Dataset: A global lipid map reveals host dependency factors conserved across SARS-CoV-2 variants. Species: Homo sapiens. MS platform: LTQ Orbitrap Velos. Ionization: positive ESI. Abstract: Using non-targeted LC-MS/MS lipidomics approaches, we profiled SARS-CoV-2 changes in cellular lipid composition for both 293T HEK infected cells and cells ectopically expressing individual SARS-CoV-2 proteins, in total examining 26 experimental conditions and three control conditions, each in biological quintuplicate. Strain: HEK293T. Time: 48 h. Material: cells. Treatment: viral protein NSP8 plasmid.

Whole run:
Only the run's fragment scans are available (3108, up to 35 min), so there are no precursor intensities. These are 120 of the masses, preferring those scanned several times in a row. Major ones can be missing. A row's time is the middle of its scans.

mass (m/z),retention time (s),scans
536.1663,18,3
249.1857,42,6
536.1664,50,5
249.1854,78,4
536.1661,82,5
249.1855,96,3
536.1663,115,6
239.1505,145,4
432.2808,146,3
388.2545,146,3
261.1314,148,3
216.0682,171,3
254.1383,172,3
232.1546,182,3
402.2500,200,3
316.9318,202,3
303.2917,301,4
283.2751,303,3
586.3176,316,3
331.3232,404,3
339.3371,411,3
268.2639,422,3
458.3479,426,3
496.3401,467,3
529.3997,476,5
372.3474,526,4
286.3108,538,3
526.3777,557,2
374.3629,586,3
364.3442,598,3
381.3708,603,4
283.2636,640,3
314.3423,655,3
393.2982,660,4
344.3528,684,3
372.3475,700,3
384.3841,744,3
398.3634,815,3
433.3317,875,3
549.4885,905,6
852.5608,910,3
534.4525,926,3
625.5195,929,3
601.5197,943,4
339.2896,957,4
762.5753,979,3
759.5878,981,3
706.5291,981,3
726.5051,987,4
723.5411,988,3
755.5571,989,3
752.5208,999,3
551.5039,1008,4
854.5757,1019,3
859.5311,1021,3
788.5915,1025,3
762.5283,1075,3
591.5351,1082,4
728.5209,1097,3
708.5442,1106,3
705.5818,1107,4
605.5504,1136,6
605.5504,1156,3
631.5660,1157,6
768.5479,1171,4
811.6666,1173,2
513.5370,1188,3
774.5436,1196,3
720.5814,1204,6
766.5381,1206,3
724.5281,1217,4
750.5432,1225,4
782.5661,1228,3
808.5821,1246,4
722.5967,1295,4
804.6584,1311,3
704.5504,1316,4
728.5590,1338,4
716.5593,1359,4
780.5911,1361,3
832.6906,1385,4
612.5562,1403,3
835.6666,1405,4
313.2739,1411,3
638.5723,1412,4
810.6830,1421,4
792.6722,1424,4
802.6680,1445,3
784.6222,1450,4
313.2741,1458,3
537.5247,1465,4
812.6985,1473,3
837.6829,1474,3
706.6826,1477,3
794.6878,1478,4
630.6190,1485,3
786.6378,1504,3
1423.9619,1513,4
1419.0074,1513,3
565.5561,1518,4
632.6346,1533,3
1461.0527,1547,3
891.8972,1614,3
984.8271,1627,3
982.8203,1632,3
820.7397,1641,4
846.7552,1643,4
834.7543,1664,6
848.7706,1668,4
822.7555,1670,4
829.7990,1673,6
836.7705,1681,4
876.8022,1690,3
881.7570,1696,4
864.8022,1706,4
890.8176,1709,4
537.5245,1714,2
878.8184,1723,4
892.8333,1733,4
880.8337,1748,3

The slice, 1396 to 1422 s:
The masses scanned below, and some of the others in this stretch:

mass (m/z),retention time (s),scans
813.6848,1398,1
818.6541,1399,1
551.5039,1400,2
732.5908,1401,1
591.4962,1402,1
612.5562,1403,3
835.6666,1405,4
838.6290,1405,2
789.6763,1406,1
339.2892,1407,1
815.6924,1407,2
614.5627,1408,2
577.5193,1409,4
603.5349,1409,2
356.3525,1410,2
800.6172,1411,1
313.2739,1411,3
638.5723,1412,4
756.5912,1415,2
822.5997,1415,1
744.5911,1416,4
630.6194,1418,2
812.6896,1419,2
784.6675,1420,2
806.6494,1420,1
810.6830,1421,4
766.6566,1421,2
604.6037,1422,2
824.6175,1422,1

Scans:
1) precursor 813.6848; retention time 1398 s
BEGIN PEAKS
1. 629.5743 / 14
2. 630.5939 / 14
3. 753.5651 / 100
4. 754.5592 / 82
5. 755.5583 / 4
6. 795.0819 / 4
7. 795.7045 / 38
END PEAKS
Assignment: Ion formula probably C47H94N2O6P+. A better scan would help confirm this. Some main peaks are unassigned, so the spectrum may be mixed.

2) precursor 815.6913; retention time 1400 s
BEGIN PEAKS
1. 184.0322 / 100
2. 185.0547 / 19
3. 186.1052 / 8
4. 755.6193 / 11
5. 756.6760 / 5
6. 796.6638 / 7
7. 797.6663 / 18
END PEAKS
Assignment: A weak lead: SM 42:2;O2, C47H93N2O6P, [M+H]+. What was isolated is the M+2 isotope of that ion.

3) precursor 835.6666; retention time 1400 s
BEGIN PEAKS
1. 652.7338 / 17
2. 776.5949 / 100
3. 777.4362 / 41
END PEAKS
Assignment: A weak lead: SM 42:2;O2, C47H93N2O6P, [M+Na]+.

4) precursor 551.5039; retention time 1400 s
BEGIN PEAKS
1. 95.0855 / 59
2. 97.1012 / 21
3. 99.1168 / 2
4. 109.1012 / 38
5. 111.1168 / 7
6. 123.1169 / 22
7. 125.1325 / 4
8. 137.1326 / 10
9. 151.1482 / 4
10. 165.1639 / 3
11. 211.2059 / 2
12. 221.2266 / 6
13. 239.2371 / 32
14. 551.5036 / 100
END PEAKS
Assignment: Composition C35H67O4+; not identified further. Likely class: Glycerolipids.

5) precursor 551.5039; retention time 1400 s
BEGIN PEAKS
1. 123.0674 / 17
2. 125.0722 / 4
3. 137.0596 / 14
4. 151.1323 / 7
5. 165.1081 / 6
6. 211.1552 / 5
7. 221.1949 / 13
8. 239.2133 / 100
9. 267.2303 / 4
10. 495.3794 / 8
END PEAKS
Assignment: Composition C35H67O4+; not identified further. A better scan would help confirm this. Some main peaks are unassigned, so the spectrum may be mixed.

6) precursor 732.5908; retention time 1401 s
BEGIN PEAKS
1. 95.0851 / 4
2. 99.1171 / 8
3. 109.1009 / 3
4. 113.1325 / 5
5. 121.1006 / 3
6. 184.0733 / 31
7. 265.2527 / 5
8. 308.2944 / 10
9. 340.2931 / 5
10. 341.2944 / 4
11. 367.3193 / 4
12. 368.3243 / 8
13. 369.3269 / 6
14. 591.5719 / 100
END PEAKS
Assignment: Assigned product ions: 591.5719 C39H75O3+, 184.0733 C5H15NO4P+. Composition C41H83NO7P+; not identified further. Likely class: Glycerophospholipids.

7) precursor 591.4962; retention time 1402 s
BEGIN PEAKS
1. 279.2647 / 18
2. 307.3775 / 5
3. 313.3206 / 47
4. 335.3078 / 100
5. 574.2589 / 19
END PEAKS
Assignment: Composition C35H68NaO5+; not identified further. This ion alone may not settle the call.

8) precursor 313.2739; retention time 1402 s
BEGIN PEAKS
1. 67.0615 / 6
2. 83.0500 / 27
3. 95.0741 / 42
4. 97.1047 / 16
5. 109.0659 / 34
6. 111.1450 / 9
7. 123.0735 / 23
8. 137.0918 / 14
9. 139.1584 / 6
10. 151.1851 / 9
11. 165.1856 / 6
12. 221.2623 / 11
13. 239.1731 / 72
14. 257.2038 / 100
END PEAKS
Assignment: Ion formula probably C19H37O3+. A better scan would help confirm this. Some main peaks are unassigned, so the spectrum may be mixed.

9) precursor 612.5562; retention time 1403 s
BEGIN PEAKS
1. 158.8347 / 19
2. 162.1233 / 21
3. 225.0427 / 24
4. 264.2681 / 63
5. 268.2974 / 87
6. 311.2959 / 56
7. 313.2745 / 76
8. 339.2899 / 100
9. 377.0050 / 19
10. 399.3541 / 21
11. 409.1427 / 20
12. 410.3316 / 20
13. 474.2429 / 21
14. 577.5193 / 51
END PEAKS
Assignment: Composition C37H74NO5+; not identified further. Likely class: Glycerolipids. A better scan would help confirm this.

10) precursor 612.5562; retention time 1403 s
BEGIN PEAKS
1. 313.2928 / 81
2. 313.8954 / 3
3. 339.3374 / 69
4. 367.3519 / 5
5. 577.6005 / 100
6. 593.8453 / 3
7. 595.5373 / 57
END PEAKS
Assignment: Ion formula probably C37H74NO5+. A better scan would help confirm this. Some main peaks are unassigned, so the spectrum may be mixed.

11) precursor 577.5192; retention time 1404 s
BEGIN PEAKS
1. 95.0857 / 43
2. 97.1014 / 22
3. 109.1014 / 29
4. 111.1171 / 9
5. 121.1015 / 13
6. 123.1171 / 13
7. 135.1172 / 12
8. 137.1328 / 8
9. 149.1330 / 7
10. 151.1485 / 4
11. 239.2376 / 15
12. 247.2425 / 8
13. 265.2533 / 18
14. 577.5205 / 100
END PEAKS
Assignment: Assigned product ions: 265.2533 C18H33O+, 239.2376 C16H31O+, 123.1171 C9H15+, 109.1014 C8H13+, 97.1014 C7H13+, 95.0857 C7H11+. Composition C37H69O4+; not identified further. Likely class: Glycerolipids.

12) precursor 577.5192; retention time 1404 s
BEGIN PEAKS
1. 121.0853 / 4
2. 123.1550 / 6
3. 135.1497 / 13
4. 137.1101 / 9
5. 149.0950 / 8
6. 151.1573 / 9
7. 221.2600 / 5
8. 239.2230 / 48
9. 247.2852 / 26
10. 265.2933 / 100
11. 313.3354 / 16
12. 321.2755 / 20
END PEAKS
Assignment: Ion formula probably C37H69O4+. A better scan would help confirm this. Some main peaks are unassigned, so the spectrum may be mixed.

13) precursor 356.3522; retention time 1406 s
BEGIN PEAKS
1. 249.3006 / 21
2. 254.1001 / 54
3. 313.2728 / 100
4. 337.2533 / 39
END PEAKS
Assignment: Composition C22H46NO2+; not identified further.

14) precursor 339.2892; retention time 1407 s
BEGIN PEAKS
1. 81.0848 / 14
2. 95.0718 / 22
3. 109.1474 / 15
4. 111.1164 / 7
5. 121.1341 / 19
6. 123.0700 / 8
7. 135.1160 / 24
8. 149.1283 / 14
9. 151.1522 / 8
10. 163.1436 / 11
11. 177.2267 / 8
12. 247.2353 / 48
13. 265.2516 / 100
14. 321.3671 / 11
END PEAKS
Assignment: Assigned ions: 135.1160 C10H15+, 111.1164 C8H15+. Likely formula C21H38O3 ([M+H]+, ion C21H39O3+). Some main peaks are unassigned, so the spectrum may be mixed.

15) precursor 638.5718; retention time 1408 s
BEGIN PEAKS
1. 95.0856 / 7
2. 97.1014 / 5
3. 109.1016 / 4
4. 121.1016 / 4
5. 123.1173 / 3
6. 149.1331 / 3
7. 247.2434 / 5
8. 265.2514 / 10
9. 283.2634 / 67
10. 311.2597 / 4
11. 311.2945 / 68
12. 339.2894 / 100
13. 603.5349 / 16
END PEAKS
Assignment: diacylglycerol; DG 18:1_18:1; C39H72O5; [M+NH4]+.

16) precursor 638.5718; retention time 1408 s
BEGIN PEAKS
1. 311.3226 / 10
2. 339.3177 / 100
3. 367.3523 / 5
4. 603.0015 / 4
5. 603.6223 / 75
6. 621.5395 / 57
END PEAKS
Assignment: Ion formula probably C39H76NO5+. Some main peaks are unassigned, so the spectrum may be mixed.

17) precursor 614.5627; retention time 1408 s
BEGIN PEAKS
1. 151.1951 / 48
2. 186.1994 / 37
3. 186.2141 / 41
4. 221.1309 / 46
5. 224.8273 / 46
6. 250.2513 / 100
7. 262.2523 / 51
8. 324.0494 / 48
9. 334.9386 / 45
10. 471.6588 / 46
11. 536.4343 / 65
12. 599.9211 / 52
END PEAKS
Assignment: Ion formula probably C37H74NO5+. What was isolated is the M+2 isotope of that ion.

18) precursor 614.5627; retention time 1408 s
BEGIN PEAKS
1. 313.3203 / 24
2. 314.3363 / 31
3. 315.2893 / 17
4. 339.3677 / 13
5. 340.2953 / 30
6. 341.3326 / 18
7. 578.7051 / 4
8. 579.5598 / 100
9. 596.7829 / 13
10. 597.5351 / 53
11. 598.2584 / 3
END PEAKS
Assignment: Ion formula probably C37H74NO5+. What was isolated is the M+2 isotope of that ion.

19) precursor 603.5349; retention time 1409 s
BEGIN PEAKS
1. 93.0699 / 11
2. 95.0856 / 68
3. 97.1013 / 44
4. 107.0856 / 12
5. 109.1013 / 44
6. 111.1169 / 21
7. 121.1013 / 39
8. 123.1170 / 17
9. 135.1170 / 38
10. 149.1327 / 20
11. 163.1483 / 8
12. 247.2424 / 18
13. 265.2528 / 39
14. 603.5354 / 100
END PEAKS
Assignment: Composition C39H71O4+; not identified further. Likely class: Glycerolipids.

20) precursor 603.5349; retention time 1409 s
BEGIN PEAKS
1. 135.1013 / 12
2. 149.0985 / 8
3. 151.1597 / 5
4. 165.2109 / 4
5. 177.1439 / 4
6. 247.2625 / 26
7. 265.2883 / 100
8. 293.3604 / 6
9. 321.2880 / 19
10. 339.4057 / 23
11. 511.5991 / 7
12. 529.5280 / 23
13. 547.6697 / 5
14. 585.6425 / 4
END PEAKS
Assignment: Ion formula probably C39H71O4+.

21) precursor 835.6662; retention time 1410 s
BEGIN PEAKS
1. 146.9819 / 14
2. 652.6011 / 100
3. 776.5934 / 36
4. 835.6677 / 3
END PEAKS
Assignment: Lipid SM 42:2;O2 (C47H93N2O6P, [M+Na]+); chains and positions are not fixed.

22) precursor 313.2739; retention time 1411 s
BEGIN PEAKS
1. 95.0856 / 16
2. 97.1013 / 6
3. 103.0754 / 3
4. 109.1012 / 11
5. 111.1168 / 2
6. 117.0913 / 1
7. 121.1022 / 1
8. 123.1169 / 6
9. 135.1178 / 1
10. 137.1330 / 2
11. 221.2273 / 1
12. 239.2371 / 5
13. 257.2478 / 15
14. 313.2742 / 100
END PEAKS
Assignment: A weak lead: MG 16:0, C19H38O4, [M+H-H2O]+.

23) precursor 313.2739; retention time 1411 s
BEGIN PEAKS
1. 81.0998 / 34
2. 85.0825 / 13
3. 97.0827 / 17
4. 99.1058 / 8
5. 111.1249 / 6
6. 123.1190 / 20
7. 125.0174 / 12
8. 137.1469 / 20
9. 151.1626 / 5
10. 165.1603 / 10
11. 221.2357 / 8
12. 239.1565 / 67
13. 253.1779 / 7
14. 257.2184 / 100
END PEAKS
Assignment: Composition C19H37O3+; not identified further. A better scan would help confirm this. Some main peaks are unassigned, so the spectrum may be mixed.

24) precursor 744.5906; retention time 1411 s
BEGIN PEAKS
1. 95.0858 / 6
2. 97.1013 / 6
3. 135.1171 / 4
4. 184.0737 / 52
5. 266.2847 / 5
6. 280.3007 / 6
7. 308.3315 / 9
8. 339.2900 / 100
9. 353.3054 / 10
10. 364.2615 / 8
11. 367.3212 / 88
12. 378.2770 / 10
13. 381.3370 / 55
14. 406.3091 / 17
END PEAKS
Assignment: [M+H]+ of PC O-34:2, C42H82NO7P (rule-based lipid annotation).

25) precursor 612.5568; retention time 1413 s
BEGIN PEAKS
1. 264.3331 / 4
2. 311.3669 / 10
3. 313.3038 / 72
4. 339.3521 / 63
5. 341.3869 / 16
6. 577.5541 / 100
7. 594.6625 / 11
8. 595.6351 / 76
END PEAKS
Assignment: Composition C37H74NO5+; not identified further. A better scan would help confirm this. Some main peaks are unassigned, so the spectrum may be mixed.

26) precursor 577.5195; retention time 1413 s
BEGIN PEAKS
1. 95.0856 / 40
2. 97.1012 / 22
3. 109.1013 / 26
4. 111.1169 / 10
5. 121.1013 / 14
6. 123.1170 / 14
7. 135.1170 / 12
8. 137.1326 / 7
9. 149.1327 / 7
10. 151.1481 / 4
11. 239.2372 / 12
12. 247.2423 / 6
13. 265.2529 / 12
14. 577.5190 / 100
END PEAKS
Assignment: Composition C37H69O4+; not identified further. Likely class: Glycerolipids.

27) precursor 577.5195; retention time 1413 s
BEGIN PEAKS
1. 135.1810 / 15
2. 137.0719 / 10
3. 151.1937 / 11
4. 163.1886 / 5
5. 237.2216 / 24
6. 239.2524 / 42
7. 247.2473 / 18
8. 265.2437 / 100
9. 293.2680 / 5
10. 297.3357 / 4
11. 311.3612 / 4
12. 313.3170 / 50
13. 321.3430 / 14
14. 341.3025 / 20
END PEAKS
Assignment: Ion formula probably C37H69O4+. Some main peaks are unassigned, so the spectrum may be mixed.

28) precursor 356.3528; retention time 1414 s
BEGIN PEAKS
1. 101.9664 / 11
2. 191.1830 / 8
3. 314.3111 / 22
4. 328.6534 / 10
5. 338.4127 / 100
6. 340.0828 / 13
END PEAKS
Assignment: Ion formula probably C22H46NO2+. Some main peaks are unassigned, so the spectrum may be mixed.

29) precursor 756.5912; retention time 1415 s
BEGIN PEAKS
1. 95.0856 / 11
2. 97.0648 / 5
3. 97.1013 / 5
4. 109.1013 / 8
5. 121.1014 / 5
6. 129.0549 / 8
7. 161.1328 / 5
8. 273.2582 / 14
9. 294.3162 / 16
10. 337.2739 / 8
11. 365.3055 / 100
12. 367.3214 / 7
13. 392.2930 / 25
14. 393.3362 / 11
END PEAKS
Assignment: Assigned product ions: 392.2930 C20H43NO4P+, 365.3055 C23H41O3+, 294.3162 C20H40N+, 273.2582 C20H33+. Composition C43H83NO7P+; not identified further. Likely class: Glycerophospholipids.

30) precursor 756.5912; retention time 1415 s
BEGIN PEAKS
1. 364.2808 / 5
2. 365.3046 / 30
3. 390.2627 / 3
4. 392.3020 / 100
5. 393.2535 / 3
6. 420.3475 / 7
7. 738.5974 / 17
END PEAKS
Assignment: Composition C43H83NO7P+; not identified further.

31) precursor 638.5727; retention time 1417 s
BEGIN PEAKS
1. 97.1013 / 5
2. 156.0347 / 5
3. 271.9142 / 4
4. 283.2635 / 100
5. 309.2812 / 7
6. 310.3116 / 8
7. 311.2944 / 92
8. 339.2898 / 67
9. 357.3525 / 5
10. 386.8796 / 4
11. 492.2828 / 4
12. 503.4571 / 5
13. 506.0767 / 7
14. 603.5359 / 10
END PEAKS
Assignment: diacylglycerol; DG 18:1_18:1; C39H72O5; [M+NH4]+. Chain lengths come from the fragments; sn-positions and double-bond positions are open.

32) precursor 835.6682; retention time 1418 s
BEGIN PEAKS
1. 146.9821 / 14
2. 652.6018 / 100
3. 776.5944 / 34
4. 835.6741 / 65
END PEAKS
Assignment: Lipid SM 42:2;O2 (C47H93N2O6P, [M+Na]+); chains and positions are not fixed.

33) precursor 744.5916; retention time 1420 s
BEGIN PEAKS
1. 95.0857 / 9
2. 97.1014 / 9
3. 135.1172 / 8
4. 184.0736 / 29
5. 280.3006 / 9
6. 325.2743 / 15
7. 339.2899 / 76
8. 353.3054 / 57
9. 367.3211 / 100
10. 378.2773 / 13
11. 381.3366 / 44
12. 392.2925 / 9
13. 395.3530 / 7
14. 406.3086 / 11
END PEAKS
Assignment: Likely formula C42H82NO7P ([M+H]+, ion C42H83NO7P+). Likely class: Glycerophospholipids.

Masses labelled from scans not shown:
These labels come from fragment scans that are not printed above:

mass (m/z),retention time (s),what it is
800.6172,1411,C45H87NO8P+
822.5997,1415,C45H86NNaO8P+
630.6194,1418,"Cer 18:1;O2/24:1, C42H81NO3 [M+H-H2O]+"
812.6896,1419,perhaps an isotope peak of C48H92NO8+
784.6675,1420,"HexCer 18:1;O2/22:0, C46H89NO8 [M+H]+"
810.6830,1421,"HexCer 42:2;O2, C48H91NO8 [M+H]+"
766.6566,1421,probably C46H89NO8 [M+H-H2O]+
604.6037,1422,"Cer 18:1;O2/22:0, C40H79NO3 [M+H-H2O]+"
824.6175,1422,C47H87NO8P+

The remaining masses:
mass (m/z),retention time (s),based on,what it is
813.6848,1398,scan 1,tentatively C47H94N2O6P+ (the spectrum may be mixed)
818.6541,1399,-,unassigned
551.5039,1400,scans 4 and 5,C35H67O4+
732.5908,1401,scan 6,C41H83NO7P+
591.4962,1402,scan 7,probably C35H68NaO5+
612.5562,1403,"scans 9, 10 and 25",probably C37H74NO5+
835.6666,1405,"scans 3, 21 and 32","SM 42:2;O2, C47H93N2O6P [M+Na]+"
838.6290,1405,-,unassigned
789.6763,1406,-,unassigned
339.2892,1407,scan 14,probably C21H38O3 [M+H]+ (the spectrum may be mixed)
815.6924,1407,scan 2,perhaps an isotope peak of C47H94N2O6P+
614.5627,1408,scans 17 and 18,perhaps an isotope peak of C37H74NO5+
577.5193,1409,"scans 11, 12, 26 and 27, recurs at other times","C37H69O4+ (perhaps background, or a peak's tail)"
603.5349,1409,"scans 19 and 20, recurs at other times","C39H71O4+ (perhaps background, or a peak's tail)"
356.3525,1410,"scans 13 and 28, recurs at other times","probably C22H46NO2+ (perhaps background, or a peak's tail)"
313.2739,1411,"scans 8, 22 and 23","tentatively MG 16:0, C19H38O4 [M+H-H2O]+"
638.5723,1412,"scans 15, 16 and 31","DG 18:1_18:1, C39H72O5 [M+NH4]+"
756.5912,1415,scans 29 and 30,C43H83NO7P+
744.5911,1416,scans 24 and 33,"PC O-34:2, C42H82NO7P [M+H]+"
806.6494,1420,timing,probably [M+Na]+ of the molecule that gives 784.6675 (HexCer 18:1;O2/22:0)

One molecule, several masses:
- At 1420 s, 2 masses probably come from one molecule, HexCer 18:1;O2/22:0 (C46H89NO8): 784.6675 [M+H]+ and 806.6494 [M+Na]+.